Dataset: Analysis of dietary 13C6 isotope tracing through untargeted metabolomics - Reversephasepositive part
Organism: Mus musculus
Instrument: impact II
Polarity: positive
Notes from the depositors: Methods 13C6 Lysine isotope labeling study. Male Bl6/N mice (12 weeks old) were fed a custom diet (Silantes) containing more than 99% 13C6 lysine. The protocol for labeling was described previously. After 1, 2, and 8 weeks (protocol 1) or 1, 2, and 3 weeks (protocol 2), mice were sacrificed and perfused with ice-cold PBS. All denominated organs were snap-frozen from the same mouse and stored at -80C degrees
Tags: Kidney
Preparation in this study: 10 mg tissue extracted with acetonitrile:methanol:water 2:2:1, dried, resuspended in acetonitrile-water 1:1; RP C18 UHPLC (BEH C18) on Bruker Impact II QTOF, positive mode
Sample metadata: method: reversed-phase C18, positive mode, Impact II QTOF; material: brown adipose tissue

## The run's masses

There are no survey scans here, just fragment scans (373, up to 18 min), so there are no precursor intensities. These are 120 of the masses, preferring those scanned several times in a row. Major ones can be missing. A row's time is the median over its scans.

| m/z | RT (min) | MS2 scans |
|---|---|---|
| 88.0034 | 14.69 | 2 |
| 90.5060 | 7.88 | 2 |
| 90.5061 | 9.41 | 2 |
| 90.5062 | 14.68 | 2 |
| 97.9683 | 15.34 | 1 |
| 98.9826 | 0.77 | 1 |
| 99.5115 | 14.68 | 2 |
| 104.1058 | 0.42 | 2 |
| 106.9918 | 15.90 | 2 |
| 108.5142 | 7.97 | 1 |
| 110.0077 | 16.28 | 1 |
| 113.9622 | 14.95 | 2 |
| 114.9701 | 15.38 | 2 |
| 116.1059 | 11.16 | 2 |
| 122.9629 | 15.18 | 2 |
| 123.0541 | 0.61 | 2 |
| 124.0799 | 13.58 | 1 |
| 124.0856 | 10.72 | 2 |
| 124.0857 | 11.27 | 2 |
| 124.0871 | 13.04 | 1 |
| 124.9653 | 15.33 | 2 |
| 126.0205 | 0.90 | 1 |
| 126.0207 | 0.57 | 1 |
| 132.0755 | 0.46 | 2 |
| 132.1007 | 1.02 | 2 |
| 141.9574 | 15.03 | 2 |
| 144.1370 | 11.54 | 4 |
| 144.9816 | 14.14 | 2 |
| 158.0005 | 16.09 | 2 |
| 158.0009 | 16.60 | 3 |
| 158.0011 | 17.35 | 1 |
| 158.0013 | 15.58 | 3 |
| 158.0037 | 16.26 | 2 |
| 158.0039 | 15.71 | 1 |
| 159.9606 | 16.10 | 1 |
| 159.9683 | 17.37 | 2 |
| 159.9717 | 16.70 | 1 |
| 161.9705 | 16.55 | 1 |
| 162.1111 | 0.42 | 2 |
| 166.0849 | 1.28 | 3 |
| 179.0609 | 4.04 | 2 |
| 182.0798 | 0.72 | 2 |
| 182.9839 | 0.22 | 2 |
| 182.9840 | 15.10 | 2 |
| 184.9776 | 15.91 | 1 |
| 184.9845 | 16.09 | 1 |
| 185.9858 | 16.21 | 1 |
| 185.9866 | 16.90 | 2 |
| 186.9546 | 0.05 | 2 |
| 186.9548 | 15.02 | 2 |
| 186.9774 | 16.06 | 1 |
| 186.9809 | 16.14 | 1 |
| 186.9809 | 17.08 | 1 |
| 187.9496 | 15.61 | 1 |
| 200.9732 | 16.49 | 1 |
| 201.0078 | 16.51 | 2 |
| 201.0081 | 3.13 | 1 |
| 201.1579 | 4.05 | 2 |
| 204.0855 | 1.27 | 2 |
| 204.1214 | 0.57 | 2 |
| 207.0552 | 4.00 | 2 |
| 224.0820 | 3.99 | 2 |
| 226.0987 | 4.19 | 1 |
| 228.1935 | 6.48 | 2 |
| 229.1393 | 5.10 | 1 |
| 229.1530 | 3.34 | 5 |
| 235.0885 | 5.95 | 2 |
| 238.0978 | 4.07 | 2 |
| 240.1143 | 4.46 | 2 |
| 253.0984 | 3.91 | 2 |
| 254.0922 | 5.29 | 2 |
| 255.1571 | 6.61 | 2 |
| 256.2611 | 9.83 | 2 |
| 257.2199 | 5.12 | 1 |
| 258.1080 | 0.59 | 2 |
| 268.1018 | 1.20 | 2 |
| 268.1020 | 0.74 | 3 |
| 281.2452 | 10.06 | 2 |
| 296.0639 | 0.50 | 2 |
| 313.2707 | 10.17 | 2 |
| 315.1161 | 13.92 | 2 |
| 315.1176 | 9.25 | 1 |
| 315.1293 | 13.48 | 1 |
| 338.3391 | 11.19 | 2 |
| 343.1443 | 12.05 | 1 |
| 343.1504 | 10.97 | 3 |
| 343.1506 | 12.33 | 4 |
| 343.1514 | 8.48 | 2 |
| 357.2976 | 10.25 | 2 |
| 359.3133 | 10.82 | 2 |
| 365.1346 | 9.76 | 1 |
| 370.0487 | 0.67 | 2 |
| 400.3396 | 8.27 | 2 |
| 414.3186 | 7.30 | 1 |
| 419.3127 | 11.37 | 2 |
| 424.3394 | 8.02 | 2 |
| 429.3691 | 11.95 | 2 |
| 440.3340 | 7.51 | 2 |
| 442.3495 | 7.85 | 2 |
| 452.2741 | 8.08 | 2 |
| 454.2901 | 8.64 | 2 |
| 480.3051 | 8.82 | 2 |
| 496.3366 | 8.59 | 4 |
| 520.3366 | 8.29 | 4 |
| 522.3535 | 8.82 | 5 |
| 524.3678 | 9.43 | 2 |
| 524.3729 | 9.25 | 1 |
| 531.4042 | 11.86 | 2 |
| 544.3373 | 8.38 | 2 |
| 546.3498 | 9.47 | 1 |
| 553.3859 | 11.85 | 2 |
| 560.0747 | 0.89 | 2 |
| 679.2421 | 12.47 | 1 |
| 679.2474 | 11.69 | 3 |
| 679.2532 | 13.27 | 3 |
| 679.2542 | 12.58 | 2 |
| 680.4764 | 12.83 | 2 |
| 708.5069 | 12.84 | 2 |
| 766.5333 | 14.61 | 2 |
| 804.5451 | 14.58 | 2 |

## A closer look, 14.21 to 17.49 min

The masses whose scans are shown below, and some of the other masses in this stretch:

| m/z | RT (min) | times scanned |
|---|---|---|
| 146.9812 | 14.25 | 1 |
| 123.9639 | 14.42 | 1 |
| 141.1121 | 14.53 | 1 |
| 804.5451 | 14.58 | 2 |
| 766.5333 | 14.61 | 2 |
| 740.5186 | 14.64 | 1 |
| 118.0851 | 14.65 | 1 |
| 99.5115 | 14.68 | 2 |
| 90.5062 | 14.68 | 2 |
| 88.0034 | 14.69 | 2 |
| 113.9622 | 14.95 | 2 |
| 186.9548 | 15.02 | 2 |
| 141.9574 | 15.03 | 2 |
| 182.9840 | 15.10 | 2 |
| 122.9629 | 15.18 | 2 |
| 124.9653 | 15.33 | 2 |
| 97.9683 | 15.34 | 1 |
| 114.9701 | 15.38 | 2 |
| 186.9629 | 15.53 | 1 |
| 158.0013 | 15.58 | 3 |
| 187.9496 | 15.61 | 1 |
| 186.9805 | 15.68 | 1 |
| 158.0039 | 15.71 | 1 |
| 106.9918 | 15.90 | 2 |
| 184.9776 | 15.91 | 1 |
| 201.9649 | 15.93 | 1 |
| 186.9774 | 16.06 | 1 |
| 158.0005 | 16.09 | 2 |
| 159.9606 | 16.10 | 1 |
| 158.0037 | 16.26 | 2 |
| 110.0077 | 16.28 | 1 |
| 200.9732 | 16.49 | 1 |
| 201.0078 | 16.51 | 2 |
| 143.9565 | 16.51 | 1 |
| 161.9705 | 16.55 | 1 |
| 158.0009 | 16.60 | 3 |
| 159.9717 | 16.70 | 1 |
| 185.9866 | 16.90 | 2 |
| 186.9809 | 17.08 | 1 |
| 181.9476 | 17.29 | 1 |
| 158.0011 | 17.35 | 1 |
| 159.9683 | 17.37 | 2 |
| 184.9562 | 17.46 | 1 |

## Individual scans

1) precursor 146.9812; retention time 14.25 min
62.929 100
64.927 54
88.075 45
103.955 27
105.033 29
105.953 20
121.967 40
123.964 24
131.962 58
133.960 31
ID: Likely inorganic or metal-containing ion. (p = 0.80)

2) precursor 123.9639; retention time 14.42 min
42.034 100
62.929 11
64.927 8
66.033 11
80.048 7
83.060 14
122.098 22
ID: Unassigned.

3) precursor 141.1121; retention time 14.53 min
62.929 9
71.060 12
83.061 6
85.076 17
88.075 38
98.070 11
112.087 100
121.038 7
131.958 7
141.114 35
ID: Likely formula C6H12N4 ([M+H]+, ion C6H13N4+). (p = 0.92).
Peaks:
  71.060 = C3H7N2+ (C3H6N2 lost)
  85.076 = C4H9N2+ (C2H4N2 lost)
  98.070 = C4H8N3+ (C2H5N lost)
  112.087 = C5H10N3+ (CH3N lost)
  141.114 = precursor

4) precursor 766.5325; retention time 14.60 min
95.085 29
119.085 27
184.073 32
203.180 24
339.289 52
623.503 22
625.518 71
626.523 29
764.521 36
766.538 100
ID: The ion is C43H77NO8P+. (p = 1.00). Likely class: Glycerophospholipids.
Peaks:
  95.085 = C7H11+
  119.085 = C9H11+
  184.073 = C5H15NO4P+
  203.180 = C15H23+
  339.289 = C21H39O3+
  623.503 = C41H67O4+
  625.518 = C41H69O4+
  766.538 = precursor

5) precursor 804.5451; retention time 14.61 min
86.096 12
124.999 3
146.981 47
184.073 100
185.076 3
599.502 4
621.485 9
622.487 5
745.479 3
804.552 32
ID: Tentative composition C44H80NNaO8P+. (p = 0.88). Likely class: Glycerophospholipids.
Peaks:
  86.096 = C5H12N+
  146.981 = C2H5NaO4P+
  804.552 = precursor

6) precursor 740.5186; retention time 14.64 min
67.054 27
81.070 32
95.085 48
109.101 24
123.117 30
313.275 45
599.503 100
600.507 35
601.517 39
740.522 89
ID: Level 3: PE 36:4 | C41H74NO8P | [M+H]+.
Peaks:
  67.054 = C5H7+
  81.070 = C6H9+
  95.085 = C7H11+
  109.101 = C8H13+
  123.117 = C9H15+
  313.275 = C22H35N+•
  599.503 = C39H67O4+
  601.517 = C39H69O4+
  740.522 = precursor

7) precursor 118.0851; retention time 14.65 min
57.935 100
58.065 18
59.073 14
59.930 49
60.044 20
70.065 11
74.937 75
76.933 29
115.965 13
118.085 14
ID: Tentative composition C5H12NO2+. Much of the strong signal is not assigned to this ion.

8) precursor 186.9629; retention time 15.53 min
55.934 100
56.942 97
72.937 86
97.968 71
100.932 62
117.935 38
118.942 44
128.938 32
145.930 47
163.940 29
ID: Likely inorganic or metal-containing ion. (p = 0.80)

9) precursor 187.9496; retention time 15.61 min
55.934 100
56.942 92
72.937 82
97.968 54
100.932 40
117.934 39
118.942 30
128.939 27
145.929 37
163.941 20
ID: Likely inorganic or metal-containing ion. (p = 0.80)

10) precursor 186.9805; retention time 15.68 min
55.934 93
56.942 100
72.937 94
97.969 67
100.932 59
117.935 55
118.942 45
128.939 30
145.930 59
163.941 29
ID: Likely inorganic or metal-containing ion. (p = 0.80)

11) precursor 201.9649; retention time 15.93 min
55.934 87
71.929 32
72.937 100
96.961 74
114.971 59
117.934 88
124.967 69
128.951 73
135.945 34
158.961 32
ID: Likely inorganic or metal-containing ion. (p = 0.65)

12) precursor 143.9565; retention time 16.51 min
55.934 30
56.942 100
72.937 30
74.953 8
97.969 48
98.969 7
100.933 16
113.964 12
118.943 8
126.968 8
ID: Likely inorganic or metal-containing ion. (p = 0.80)

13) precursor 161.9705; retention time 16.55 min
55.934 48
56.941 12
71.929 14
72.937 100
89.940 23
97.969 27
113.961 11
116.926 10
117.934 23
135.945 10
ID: Likely inorganic or metal-containing ion. (p = 0.80)

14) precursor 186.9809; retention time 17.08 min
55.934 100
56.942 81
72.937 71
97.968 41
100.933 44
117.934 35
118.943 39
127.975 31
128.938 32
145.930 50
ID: Likely inorganic or metal-containing ion. (p = 0.80)

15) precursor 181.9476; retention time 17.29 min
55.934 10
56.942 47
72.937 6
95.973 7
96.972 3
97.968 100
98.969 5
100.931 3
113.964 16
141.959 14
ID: Likely inorganic or metal-containing ion. (p = 0.80)

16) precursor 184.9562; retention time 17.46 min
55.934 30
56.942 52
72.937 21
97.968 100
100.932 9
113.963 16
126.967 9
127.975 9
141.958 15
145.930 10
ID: Likely inorganic or metal-containing ion. (p = 0.80)

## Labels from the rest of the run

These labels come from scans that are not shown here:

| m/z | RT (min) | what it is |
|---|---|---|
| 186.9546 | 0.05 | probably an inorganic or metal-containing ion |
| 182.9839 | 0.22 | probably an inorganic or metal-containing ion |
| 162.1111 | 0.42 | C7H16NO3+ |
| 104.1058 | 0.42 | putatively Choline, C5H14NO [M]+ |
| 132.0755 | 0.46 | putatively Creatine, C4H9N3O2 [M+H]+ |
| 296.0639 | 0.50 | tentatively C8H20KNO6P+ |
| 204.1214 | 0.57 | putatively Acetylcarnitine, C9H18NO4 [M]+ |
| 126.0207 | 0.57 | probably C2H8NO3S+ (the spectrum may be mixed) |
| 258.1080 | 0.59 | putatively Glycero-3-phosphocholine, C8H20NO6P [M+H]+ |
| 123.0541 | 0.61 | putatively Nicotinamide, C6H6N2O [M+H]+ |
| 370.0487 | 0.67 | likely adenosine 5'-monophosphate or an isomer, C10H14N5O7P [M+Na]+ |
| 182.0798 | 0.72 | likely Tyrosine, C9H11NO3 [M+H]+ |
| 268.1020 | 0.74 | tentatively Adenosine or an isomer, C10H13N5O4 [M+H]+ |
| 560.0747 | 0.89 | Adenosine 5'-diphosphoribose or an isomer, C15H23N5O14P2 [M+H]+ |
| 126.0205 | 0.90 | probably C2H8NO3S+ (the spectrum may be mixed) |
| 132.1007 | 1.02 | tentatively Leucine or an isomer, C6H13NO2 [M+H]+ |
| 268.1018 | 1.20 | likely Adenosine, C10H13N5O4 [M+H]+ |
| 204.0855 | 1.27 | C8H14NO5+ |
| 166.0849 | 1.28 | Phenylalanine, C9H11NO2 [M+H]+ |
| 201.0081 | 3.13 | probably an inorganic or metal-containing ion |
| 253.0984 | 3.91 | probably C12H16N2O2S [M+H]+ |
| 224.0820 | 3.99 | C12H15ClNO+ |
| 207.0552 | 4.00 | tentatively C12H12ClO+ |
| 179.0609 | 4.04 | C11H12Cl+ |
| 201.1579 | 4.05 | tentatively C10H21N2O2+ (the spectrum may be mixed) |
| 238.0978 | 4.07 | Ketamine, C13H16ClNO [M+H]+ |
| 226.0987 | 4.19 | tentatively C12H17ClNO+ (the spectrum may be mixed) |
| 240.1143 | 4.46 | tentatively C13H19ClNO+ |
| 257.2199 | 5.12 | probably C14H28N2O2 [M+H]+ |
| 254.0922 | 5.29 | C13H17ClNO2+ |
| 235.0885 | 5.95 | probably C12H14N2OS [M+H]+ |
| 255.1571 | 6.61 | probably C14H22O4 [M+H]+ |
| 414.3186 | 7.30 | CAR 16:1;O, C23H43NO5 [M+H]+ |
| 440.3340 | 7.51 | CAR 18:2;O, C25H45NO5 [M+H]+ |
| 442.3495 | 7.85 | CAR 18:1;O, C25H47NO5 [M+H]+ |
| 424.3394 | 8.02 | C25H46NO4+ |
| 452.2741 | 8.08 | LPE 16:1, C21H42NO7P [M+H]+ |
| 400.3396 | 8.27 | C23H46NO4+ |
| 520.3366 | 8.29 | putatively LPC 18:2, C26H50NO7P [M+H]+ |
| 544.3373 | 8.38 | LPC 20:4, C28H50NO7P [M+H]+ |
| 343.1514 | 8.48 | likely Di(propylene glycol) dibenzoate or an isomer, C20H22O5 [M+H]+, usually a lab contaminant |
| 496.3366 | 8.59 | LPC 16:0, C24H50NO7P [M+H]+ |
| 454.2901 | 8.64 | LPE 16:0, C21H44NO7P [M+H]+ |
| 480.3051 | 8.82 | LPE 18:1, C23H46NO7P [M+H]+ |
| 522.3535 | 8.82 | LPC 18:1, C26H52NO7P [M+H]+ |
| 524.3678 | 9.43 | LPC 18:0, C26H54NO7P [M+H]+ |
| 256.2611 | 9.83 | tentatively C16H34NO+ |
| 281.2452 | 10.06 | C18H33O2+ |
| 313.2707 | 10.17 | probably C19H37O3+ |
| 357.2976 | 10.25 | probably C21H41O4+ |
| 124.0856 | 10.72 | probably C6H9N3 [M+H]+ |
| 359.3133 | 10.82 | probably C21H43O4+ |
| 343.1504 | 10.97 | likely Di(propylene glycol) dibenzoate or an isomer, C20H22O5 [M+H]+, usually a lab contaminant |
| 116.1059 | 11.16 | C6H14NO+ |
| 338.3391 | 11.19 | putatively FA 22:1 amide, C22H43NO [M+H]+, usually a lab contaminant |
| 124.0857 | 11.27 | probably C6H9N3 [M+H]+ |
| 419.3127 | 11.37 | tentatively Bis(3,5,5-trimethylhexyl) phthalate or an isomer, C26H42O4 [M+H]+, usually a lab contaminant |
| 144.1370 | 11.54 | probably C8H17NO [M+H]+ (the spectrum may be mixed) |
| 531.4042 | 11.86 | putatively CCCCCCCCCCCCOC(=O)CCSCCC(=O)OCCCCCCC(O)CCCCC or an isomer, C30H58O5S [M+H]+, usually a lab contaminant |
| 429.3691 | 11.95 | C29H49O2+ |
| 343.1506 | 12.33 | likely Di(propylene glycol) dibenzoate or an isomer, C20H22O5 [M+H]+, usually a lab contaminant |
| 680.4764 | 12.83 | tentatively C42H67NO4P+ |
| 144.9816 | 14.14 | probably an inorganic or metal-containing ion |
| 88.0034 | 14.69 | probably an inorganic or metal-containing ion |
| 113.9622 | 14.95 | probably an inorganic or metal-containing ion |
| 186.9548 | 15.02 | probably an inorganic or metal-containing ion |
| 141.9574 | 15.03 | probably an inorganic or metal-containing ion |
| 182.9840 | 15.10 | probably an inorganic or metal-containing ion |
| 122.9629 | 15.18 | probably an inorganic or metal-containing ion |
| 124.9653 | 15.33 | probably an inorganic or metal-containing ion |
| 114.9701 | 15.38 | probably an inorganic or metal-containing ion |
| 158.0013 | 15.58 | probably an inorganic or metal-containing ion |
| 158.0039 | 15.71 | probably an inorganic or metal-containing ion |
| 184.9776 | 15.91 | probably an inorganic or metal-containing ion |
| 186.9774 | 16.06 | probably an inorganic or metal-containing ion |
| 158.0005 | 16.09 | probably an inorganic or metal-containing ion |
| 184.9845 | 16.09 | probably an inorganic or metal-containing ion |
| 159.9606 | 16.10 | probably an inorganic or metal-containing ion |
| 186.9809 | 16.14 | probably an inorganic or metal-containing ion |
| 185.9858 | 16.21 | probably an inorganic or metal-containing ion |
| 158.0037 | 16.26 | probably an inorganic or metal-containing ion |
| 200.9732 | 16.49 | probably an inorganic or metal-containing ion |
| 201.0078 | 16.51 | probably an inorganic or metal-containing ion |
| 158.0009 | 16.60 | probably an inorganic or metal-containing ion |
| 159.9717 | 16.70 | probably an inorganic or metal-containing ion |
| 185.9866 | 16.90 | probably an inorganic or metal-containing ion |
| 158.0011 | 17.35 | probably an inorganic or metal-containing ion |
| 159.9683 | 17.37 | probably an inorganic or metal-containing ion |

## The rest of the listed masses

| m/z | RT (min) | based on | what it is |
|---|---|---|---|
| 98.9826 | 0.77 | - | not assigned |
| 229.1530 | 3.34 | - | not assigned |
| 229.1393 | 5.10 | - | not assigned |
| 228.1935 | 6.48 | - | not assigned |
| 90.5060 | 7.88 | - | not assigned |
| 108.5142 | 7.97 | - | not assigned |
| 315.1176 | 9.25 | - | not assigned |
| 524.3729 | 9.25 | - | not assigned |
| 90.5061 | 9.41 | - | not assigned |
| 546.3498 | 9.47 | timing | probably [M+Na]+ of the molecule that gives 524.3678 (LPC 18:0) |
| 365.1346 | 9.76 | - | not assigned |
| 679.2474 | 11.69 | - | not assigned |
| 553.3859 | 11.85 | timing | probably [M+Na]+ of the molecule that gives 531.4042 (putatively CCCCCCCCCCCCOC(=O)CCSCCC(=O)OCCCCCCC(O)CCCCC or an isomer), usually a lab contaminant |
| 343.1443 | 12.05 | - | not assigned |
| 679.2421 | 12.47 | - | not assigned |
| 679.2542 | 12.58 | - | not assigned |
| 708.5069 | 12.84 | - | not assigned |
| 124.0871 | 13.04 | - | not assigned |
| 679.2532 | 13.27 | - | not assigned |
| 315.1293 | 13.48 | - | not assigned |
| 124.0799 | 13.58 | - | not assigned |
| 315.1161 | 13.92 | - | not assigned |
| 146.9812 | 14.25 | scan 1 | probably an inorganic or metal-containing ion |
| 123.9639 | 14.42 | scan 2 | not assigned |
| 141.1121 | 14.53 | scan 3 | probably C6H12N4 [M+H]+ |
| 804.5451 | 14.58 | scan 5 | tentatively C44H80NNaO8P+ |
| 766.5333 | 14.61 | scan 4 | C43H77NO8P+ |
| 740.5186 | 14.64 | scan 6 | PE 36:4, C41H74NO8P [M+H]+ |
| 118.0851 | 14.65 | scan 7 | tentatively C5H12NO2+ (the spectrum may be mixed) |
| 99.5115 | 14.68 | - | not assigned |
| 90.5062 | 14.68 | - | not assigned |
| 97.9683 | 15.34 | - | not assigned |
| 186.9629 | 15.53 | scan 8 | probably an inorganic or metal-containing ion |
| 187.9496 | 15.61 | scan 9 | probably an inorganic or metal-containing ion |
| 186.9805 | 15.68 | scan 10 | probably an inorganic or metal-containing ion |
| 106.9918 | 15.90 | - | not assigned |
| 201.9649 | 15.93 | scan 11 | probably an inorganic or metal-containing ion |
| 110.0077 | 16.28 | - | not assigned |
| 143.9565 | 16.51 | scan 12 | probably an inorganic or metal-containing ion |
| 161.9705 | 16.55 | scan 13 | probably an inorganic or metal-containing ion |
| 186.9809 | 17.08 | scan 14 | probably an inorganic or metal-containing ion |
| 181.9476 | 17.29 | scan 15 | probably an inorganic or metal-containing ion |
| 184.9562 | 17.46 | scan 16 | probably an inorganic or metal-containing ion |

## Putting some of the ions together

- At 9.43 min, 2 masses probably come from one molecule, LPC 18:0 (C26H54NO7P): 524.3678 [M+H]+ and 546.3498 [M+Na]+.
- At 11.86 min, 2 masses probably come from one molecule, putatively CCCCCCCCCCCCOC(=O)CCSCCC(=O)OCCCCCCC(O)CCCCC or an isomer (C30H58O5S), usually a lab contaminant: 531.4042 [M+H]+ and 553.3859 [M+Na]+.